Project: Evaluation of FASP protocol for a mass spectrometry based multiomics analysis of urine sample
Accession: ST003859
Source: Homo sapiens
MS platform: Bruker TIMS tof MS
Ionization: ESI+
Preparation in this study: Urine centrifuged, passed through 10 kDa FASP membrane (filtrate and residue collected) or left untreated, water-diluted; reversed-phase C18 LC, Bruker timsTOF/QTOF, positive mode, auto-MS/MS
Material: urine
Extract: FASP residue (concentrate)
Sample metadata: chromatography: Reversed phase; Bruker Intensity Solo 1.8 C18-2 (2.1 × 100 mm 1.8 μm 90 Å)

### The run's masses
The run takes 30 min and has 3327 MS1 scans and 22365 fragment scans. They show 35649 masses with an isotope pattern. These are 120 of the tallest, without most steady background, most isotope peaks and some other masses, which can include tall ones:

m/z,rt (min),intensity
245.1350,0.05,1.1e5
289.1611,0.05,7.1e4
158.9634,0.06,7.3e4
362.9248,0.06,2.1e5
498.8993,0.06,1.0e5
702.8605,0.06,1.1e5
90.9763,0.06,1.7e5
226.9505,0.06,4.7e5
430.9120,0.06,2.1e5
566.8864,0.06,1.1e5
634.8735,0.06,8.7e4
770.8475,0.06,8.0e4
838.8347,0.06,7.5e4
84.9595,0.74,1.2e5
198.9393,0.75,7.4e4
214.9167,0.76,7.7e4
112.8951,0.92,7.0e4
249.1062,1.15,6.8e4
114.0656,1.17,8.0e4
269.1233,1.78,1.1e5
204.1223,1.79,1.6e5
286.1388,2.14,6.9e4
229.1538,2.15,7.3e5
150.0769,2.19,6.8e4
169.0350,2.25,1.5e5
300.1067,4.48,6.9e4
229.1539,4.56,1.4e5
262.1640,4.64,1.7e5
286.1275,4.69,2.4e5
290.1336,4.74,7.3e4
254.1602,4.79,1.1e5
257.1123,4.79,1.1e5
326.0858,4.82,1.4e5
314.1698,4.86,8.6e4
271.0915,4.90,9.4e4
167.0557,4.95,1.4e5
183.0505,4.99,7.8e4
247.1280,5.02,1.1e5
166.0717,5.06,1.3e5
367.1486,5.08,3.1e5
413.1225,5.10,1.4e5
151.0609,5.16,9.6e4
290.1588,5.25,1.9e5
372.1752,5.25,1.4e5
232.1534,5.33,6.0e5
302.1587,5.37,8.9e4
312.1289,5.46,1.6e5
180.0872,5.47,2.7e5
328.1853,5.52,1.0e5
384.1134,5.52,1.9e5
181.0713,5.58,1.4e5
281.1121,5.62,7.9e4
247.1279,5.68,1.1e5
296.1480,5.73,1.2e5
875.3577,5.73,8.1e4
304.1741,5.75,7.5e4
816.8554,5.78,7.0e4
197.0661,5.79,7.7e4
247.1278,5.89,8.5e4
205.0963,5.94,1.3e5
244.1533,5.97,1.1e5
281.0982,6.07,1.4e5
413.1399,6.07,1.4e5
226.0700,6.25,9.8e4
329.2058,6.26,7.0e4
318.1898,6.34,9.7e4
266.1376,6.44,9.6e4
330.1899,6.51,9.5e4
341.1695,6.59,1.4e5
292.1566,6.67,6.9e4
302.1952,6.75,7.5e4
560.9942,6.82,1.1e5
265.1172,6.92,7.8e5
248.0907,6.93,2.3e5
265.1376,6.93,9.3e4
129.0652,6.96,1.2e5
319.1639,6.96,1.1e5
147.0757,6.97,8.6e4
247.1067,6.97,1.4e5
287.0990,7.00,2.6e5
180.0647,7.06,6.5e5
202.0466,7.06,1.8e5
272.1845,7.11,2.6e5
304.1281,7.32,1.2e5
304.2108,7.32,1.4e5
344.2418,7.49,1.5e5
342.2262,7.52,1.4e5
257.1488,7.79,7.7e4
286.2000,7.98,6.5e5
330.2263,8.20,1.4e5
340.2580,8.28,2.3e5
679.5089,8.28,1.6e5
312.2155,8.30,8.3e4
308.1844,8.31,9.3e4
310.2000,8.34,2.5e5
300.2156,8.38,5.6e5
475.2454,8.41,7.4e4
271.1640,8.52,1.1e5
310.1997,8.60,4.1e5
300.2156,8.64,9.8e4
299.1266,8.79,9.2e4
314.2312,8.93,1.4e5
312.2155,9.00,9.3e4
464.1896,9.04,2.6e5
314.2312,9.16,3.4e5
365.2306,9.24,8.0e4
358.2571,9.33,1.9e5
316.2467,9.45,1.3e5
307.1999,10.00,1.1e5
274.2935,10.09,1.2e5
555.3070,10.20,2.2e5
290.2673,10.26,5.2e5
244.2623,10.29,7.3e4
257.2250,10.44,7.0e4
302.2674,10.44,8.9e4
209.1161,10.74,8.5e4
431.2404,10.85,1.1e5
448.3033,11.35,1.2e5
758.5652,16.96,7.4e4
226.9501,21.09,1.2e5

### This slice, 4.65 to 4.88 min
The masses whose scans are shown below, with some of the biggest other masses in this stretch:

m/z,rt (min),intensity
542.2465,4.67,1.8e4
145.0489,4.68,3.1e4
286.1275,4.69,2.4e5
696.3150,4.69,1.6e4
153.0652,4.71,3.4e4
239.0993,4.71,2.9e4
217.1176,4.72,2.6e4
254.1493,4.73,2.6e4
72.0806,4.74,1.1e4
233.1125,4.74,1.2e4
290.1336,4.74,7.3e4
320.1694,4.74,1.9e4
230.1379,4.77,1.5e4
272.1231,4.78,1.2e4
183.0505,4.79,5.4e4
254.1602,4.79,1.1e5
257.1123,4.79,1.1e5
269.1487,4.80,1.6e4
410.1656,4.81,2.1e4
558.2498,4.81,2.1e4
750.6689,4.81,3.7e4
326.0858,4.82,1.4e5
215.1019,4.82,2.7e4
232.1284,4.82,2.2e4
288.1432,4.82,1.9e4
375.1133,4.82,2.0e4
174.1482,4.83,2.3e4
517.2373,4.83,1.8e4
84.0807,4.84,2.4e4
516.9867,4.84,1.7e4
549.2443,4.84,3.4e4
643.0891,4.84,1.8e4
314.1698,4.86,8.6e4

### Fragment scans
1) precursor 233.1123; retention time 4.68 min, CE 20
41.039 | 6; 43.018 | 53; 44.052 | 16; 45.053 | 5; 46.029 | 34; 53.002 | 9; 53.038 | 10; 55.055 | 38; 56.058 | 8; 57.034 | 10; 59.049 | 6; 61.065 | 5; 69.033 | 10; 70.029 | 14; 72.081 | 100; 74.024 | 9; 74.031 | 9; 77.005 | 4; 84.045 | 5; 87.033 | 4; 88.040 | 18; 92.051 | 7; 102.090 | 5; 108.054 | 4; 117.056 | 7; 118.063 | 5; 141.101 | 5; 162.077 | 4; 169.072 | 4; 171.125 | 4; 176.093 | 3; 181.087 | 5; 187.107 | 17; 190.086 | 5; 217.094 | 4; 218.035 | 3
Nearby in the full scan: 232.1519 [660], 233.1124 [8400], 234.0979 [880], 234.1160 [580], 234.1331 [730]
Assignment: Ion formula probably C9H17N2O5+. (p = 0.81).
Annotated peaks: 187.107 C8H15N2O3+ (CH2O2 lost); 141.101 C7H13N2O+ (C2H4O4 lost); 102.090 C5H12NO+; 88.040 C3H6NO2+; 84.045 C4H6NO+; 74.024 C2H4NO2+; 72.081 C4H10N+; 70.029 C3H4NO+; 69.033 C4H5O+; 61.065 C3H9O+; 59.049 C3H7O+; 55.055 C4H7+; 53.038 C4H5+; 53.002 C3HO+; 46.029 CH4NO+; 43.018 C2H3O+; 41.039 C3H5+
Ranked candidates for C9H16N2O5 [M+H]+: H-val-asp-oh, CC(C)C(N)C(=O)NC(CC(=O)O)C(=O)O, p=0.13; none of these, p=0.87

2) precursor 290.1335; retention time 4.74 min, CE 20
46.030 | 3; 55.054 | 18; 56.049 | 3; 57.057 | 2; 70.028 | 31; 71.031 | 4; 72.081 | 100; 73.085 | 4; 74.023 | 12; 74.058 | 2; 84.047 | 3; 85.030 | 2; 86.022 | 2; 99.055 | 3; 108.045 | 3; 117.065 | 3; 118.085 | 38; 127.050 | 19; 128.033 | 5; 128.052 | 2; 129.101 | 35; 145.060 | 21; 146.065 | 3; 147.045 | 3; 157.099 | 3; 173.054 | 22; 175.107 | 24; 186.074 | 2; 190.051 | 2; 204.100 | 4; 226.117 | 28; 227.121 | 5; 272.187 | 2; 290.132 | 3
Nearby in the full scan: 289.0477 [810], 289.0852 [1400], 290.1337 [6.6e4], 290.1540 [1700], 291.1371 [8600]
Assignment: Likely formula C11H19N3O6 ([M+H]+, ion C11H20N3O6+). (p = 0.99).
Annotated peaks: 290.132 C11H20N3O6+ precursor; 175.107 C7H15N2O3+; 173.054 C6H9N2O4+; 145.060 C5H9N2O3+; 129.101 C6H13N2O+; 128.033 C5H6NO3+; 127.050 C5H7N2O2+; 118.085 C5H12NO2+; 74.023 C2H4NO2+; 72.081 C4H10N+; 70.028 C3H4NO+; 55.054 C4H7+
Ranked candidates for C11H19N3O6 [M+H]+: Asp-Gly-Val, CC(C)C(NC(=O)CNC(=O)C(N)CC(=O)O)C(=O)O, p=0.09; CC(C)C(NC(=O)CNC(=O)CC(N)C(=O)O)C(=O)O (in silico), p=0.05; none of these, p=0.86

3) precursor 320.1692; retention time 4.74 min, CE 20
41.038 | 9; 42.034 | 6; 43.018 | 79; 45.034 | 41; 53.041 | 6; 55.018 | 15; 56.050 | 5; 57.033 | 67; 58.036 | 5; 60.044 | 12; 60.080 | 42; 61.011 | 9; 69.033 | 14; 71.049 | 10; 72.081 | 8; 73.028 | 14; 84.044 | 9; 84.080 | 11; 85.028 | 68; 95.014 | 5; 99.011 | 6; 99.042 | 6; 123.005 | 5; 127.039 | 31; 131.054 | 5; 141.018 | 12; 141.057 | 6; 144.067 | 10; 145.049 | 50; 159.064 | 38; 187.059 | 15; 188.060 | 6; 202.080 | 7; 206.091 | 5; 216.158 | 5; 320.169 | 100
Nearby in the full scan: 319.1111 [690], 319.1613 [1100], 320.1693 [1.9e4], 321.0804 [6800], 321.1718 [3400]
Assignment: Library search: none. Ranked ion formulas (unconfirmed): C14H26NO7+ 0.87. If C14H26NO7+: fragments: 187.059 C8H11O5+, 159.064 C7H11O4+, 145.049 C6H9O4+, 141.018 C6H5O4+, 127.039 C6H7O3+, 85.028 C4H5O2+, 73.028 C3H5O2+, 71.049 C4H7O+, 69.033 C4H5O+, 57.033 C3H5O+, 55.018 C3H3O+, 45.034 C2H5O+, 43.018 C2H3O+, 41.038 C3H5+.

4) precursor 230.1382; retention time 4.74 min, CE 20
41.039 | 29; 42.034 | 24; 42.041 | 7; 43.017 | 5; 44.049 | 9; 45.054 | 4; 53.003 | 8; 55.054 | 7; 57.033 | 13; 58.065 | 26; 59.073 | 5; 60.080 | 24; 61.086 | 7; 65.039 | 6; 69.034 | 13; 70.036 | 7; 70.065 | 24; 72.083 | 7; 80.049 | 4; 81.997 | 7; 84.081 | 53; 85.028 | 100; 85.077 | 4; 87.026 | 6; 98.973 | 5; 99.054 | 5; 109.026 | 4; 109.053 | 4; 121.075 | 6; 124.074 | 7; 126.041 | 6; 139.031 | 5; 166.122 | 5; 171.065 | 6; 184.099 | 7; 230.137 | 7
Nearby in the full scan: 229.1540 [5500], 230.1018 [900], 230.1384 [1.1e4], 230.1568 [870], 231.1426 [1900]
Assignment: Level 3: CAR 4:1 | C11H19NO4 | [M+H]+.
Annotated peaks: 230.137 C11H20NO4+ precursor; 171.065 C8H11O4+ (C3H9N lost); 166.122 C10H16NO+ (CH2O2 + H2O lost); 124.074 C7H10NO+; 85.028 C4H5O2+; 84.081 C5H10N+; 80.049 C5H6N+; 70.065 C4H8N+; 69.034 C4H5O+; 65.039 C5H5+; 60.080 C3H10N+; 58.065 C3H8N+; 57.033 C3H5O+; 55.054 C4H7+; 53.003 C3HO+; 44.049 C2H6N+; 43.017 C2H3O+; 42.034 C2H4N+; 41.039 C3H5+

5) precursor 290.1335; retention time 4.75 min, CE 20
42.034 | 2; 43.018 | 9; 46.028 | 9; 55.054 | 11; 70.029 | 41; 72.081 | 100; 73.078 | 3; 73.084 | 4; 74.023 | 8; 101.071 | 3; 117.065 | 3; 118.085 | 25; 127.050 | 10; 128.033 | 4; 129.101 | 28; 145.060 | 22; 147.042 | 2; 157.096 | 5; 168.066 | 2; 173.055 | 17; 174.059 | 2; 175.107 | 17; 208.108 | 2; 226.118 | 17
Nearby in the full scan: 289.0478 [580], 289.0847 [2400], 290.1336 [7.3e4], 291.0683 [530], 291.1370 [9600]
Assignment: Likely formula C11H19N3O6 ([M+H]+, ion C11H20N3O6+). (p = 0.99).
Annotated peaks: 226.118 C10H16N3O3+ (CH2O2 + H2O lost); 175.107 C7H15N2O3+; 173.055 C6H9N2O4+; 157.096 C7H13N2O2+; 145.060 C5H9N2O3+; 129.101 C6H13N2O+; 127.050 C5H7N2O2+; 118.085 C5H12NO2+; 74.023 C2H4NO2+; 72.081 C4H10N+; 70.029 C3H4NO+; 55.054 C4H7+; 46.028 CH4NO+; 43.018 C2H3O+
Ranked candidates for C11H19N3O6 [M+H]+: Asp-Gly-Val, CC(C)C(NC(=O)CNC(=O)C(N)CC(=O)O)C(=O)O, p=0.09; CC(C)C(NC(=O)CNC(=O)CC(N)C(=O)O)C(=O)O (in silico), p=0.05; none of these, p=0.86

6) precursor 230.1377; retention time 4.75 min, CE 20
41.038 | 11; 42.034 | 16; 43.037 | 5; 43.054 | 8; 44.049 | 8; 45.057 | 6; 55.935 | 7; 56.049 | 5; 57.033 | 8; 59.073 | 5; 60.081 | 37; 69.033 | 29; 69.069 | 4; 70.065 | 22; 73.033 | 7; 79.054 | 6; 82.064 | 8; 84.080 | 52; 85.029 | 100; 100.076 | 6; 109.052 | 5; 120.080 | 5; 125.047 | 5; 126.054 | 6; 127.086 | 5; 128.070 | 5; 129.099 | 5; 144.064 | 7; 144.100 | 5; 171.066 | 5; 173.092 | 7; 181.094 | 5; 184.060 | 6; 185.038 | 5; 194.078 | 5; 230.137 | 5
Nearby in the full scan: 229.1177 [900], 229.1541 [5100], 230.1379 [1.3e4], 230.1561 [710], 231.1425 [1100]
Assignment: Lipid: CAR 4:1 (C11H19NO4, [M+H]+). The chain is known only by its carbons and double bonds.
Annotated peaks: 230.137 C11H20NO4+ precursor; 144.064 C6H10NO3+ (C5H10O lost); 128.070 C6H10NO2+; 126.054 C6H8NO2+; 120.080 C8H10N+; 100.076 C5H10NO+; 85.029 C4H5O2+; 84.080 C5H10N+; 82.064 C5H8N+; 79.054 C6H7+; 70.065 C4H8N+; 69.069 C5H9+; 69.033 C4H5O+; 60.081 C3H10N+; 57.033 C3H5O+; 56.049 C3H6N+; 44.049 C2H6N+; 43.054 C3H7+; 42.034 C2H4N+; 41.038 C3H5+

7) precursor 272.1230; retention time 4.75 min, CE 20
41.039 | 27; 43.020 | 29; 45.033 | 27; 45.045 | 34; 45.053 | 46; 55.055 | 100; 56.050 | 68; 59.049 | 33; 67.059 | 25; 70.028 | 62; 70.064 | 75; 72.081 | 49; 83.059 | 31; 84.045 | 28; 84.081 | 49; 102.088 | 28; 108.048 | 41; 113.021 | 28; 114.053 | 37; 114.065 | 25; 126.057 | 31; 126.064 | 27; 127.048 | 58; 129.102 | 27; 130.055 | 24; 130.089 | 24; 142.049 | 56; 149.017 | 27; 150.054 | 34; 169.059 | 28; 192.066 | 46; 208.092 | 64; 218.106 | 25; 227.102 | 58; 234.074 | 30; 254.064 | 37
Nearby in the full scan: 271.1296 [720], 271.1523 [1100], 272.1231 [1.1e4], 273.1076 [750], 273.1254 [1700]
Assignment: Likely formula C11H19N3O6 ([M+H-H2O]+, ion C11H18N3O5+). This ion alone may not settle the call. (p = 0.88).
Annotated peaks: 227.102 C10H15N2O4+ (CH3NO lost); 208.092 C6H14N3O5+ (C5H4 lost); 192.066 C10H10NO3+; 150.054 C8H8NO2+; 142.049 C6H8NO3+; 129.102 C6H13N2O+; 114.065 C4H8N3O+; 113.021 C3H3N3O2+•; 84.081 C5H10N+; 84.045 C4H6NO+; 83.059 C4H7N2+; 72.081 C4H10N+; 70.064 C4H8N+; 70.028 C3H4NO+; 59.049 C3H7O+; 55.055 C4H7+; 45.033 C2H5O+; 41.039 C3H5+

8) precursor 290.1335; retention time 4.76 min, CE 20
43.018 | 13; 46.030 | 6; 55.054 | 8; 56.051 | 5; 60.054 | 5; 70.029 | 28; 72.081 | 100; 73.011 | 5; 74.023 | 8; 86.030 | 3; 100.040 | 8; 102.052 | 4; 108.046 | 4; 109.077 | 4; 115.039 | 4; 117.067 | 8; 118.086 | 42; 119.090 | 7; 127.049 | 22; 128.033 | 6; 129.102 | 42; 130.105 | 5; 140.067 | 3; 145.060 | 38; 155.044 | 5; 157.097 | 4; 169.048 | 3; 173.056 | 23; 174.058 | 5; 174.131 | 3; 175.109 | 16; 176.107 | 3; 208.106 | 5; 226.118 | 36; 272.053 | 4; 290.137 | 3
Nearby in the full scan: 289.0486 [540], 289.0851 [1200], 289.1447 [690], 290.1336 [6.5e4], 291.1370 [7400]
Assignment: Likely formula C11H19N3O6 ([M+H]+, ion C11H20N3O6+). (p = 0.98).
Annotated peaks: 290.137 C11H20N3O6+ precursor; 226.118 C10H16N3O3+ (CH2O2 + H2O lost); 155.044 C6H7N2O3+; 145.060 C5H9N2O3+; 129.102 C6H13N2O+; 128.033 C5H6NO3+; 127.049 C5H7N2O2+; 118.086 C5H12NO2+; 115.039 C5H7O3+; 100.040 C4H6NO2+; 74.023 C2H4NO2+; 72.081 C4H10N+; 70.029 C3H4NO+; 55.054 C4H7+; 43.018 C2H3O+
Ranked candidates for C11H19N3O6 [M+H]+: Asp-Gly-Val, CC(C)C(NC(=O)CNC(=O)C(N)CC(=O)O)C(=O)O, p=0.09; CC(C)C(NC(=O)CNC(=O)CC(N)C(=O)O)C(=O)O (in silico), p=0.05; none of these, p=0.86

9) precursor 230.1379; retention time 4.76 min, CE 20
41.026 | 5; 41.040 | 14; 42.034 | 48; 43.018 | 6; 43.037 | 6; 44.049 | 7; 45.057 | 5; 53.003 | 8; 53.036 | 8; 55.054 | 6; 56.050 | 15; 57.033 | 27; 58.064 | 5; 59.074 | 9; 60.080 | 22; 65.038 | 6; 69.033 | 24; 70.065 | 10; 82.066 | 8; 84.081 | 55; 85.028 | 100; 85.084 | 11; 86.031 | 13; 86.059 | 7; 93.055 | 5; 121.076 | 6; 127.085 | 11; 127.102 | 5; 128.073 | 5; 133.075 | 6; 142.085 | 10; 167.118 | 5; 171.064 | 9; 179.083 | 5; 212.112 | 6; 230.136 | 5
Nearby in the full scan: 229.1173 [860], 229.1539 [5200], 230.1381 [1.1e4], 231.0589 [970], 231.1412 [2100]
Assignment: [M+H]+ of CAR 4:1, C11H19NO4 (rule-based lipid annotation).
Annotated peaks: 230.136 C11H20NO4+ precursor; 171.064 C8H11O4+ (C3H9N lost); 142.085 C7H12NO2+ (C4H8O2 lost); 93.055 C3H9O3+; 86.059 C4H8NO+; 85.028 C4H5O2+; 84.081 C5H10N+; 82.066 C5H8N+; 70.065 C4H8N+; 69.033 C4H5O+; 65.038 C5H5+; 60.080 C3H10N+; 58.064 C3H8N+; 57.033 C3H5O+; 56.050 C3H6N+; 55.054 C4H7+; 44.049 C2H6N+; 43.018 C2H3O+; 42.034 C2H4N+

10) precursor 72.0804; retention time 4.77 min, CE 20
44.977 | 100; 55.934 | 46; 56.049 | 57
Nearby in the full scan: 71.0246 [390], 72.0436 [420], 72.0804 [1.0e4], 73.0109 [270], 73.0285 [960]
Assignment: Likely formula C4H9N ([M+H]+, ion C4H10N+). Much of the strong signal is not assigned to this ion.

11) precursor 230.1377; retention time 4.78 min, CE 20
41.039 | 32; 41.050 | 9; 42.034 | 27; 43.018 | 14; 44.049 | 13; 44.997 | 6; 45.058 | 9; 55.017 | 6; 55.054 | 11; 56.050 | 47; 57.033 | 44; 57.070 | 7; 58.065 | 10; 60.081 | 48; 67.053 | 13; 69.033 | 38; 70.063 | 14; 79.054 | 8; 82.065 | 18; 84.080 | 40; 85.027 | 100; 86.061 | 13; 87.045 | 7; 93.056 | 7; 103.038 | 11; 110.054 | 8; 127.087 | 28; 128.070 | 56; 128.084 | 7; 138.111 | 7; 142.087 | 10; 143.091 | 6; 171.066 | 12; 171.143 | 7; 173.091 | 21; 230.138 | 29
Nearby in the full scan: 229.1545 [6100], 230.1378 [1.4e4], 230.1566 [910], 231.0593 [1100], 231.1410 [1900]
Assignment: Level 3: CAR 4:1 | C11H19NO4 | [M+H]+. The chain is known only by its carbons and double bonds.
Annotated peaks: 230.138 C11H20NO4+ precursor; 128.070 C6H10NO2+; 103.038 C4H7O3+; 85.027 C4H5O2+; 84.080 C5H10N+; 82.065 C5H8N+; 79.054 C6H7+; 69.033 C4H5O+; 67.053 C5H7+; 60.081 C3H10N+; 58.065 C3H8N+; 57.070 C4H9+; 57.033 C3H5O+; 55.054 C4H7+; 55.017 C3H3O+; 44.997 CHO2+; 44.049 C2H6N+; 43.018 C2H3O+; 42.034 C2H4N+; 41.039 C3H5+

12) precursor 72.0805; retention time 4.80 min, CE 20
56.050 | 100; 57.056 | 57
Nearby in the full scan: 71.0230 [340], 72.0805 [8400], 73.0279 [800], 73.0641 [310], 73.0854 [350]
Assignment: Ion formula probably C4H10N+. Possibly formed in the source. (p = 0.90).
Annotated peaks: 56.050 C3H6N+ (CH4 lost)

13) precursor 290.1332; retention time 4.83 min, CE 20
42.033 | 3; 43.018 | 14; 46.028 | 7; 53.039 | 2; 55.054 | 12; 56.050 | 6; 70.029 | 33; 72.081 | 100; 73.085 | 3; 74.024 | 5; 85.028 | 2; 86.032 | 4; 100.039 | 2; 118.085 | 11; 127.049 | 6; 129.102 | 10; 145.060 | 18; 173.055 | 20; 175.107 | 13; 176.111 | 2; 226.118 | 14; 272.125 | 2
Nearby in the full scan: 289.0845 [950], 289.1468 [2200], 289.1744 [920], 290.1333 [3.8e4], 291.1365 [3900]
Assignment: Likely formula C11H19N3O6 ([M+H]+, ion C11H20N3O6+). (p = 0.99).
Annotated peaks: 226.118 C10H16N3O3+ (CH2O2 + H2O lost); 175.107 C7H15N2O3+; 173.055 C6H9N2O4+; 145.060 C5H9N2O3+; 129.102 C6H13N2O+; 118.085 C5H12NO2+; 74.024 C2H4NO2+; 72.081 C4H10N+; 70.029 C3H4NO+; 56.050 C3H6N+; 55.054 C4H7+; 46.028 CH4NO+; 43.018 C2H3O+
Ranked candidates for C11H19N3O6 [M+H]+: Asp-Gly-Val, CC(C)C(NC(=O)CNC(=O)C(N)CC(=O)O)C(=O)O, p=0.09; CC(C)C(NC(=O)CNC(=O)CC(N)C(=O)O)C(=O)O (in silico), p=0.05; none of these, p=0.86

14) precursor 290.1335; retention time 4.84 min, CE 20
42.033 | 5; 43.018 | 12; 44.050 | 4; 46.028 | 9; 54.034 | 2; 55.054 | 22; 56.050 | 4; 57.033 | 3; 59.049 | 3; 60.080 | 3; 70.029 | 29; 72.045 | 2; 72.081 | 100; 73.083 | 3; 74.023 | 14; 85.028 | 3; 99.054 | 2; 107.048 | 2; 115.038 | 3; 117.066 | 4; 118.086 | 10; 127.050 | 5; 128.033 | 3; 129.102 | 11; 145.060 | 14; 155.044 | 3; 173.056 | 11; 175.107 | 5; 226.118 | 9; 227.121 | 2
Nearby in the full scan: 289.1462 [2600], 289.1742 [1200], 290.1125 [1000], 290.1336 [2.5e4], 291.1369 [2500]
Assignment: Likely formula C11H19N3O6 ([M+H]+, ion C11H20N3O6+). (p = 0.98).
Annotated peaks: 226.118 C10H16N3O3+ (CH2O2 + H2O lost); 175.107 C7H15N2O3+; 173.056 C6H9N2O4+; 145.060 C5H9N2O3+; 129.102 C6H13N2O+; 127.050 C5H7N2O2+; 118.086 C5H12NO2+; 74.023 C2H4NO2+; 72.081 C4H10N+; 70.029 C3H4NO+; 56.050 C3H6N+; 55.054 C4H7+; 46.028 CH4NO+; 44.050 C2H6N+; 43.018 C2H3O+; 42.033 C2H4N+
Ranked candidates for C11H19N3O6 [M+H]+: Asp-Gly-Val, CC(C)C(NC(=O)CNC(=O)C(N)CC(=O)O)C(=O)O, p=0.09; CC(C)C(NC(=O)CNC(=O)CC(N)C(=O)O)C(=O)O (in silico), p=0.05; none of these, p=0.86

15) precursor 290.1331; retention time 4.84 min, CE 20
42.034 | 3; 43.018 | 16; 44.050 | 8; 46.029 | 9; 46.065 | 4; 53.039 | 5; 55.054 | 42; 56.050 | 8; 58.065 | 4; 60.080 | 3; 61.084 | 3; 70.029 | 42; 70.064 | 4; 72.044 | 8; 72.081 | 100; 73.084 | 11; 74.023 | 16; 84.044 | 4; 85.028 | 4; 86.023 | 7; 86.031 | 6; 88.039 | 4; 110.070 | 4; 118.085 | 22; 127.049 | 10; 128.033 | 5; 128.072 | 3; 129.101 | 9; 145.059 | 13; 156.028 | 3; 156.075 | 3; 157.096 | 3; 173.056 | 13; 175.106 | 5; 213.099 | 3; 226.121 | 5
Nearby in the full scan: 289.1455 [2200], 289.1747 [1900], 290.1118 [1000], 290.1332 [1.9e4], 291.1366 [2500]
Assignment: Likely formula C11H19N3O6 ([M+H]+, ion C11H20N3O6+). (p = 0.96).
Annotated peaks: 175.106 C7H15N2O3+; 173.056 C6H9N2O4+; 145.059 C5H9N2O3+; 129.101 C6H13N2O+; 127.049 C5H7N2O2+; 118.085 C5H12NO2+; 86.023 C3H4NO2+; 74.023 C2H4NO2+; 72.081 C4H10N+; 72.044 C3H6NO+; 70.064 C4H8N+; 70.029 C3H4NO+; 56.050 C3H6N+; 55.054 C4H7+; 53.039 C4H5+; 46.065 C2H8N+; 46.029 CH4NO+; 44.050 C2H6N+; 43.018 C2H3O+
Ranked candidates for C11H19N3O6 [M+H]+: Asp-Gly-Val, CC(C)C(NC(=O)CNC(=O)C(N)CC(=O)O)C(=O)O, p=0.09; CC(C)C(NC(=O)CNC(=O)CC(N)C(=O)O)C(=O)O (in silico), p=0.05; none of these, p=0.86

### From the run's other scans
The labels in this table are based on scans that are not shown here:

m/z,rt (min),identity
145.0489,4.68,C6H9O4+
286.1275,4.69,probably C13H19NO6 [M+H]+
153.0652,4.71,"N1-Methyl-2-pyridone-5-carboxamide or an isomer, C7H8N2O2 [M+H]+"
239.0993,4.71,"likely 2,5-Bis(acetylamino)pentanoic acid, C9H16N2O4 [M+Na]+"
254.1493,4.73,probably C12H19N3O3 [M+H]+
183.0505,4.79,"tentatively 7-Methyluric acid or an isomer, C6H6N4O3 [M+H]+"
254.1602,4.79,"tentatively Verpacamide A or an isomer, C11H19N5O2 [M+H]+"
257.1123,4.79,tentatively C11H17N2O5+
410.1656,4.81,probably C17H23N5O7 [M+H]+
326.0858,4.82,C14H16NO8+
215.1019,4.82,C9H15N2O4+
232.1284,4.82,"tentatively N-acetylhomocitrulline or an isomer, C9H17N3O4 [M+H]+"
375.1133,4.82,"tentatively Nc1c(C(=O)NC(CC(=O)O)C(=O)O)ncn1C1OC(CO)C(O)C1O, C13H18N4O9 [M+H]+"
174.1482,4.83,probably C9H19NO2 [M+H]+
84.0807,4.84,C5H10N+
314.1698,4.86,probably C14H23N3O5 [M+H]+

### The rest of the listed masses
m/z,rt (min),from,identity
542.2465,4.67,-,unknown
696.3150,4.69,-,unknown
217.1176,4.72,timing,"probably [M+H]+ of the molecule that gives 239.0993 (likely 2,5-Bis(acetylamino)pentanoic acid)"
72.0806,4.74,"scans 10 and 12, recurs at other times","probably C4H9N [M+H]+ (the spectrum may be mixed) (perhaps background, or a peak's tail)"
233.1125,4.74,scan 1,tentatively C9H17N2O5+
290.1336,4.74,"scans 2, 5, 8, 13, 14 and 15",probably C11H19N3O6 [M+H]+
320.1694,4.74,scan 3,unknown
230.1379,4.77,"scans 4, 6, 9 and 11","CAR 4:1, C11H19NO4 [M+H]+"
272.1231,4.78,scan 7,probably C11H19N3O6 [M+H-H2O]+
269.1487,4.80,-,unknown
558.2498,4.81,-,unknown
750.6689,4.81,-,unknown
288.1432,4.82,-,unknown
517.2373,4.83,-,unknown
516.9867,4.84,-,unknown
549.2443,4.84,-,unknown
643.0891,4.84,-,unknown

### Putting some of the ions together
- At 4.71 min, 2 masses probably come from one molecule, likely 2,5-Bis(acetylamino)pentanoic acid (C9H16N2O4): 239.0993 [M+Na]+ and 217.1176 [M+H]+.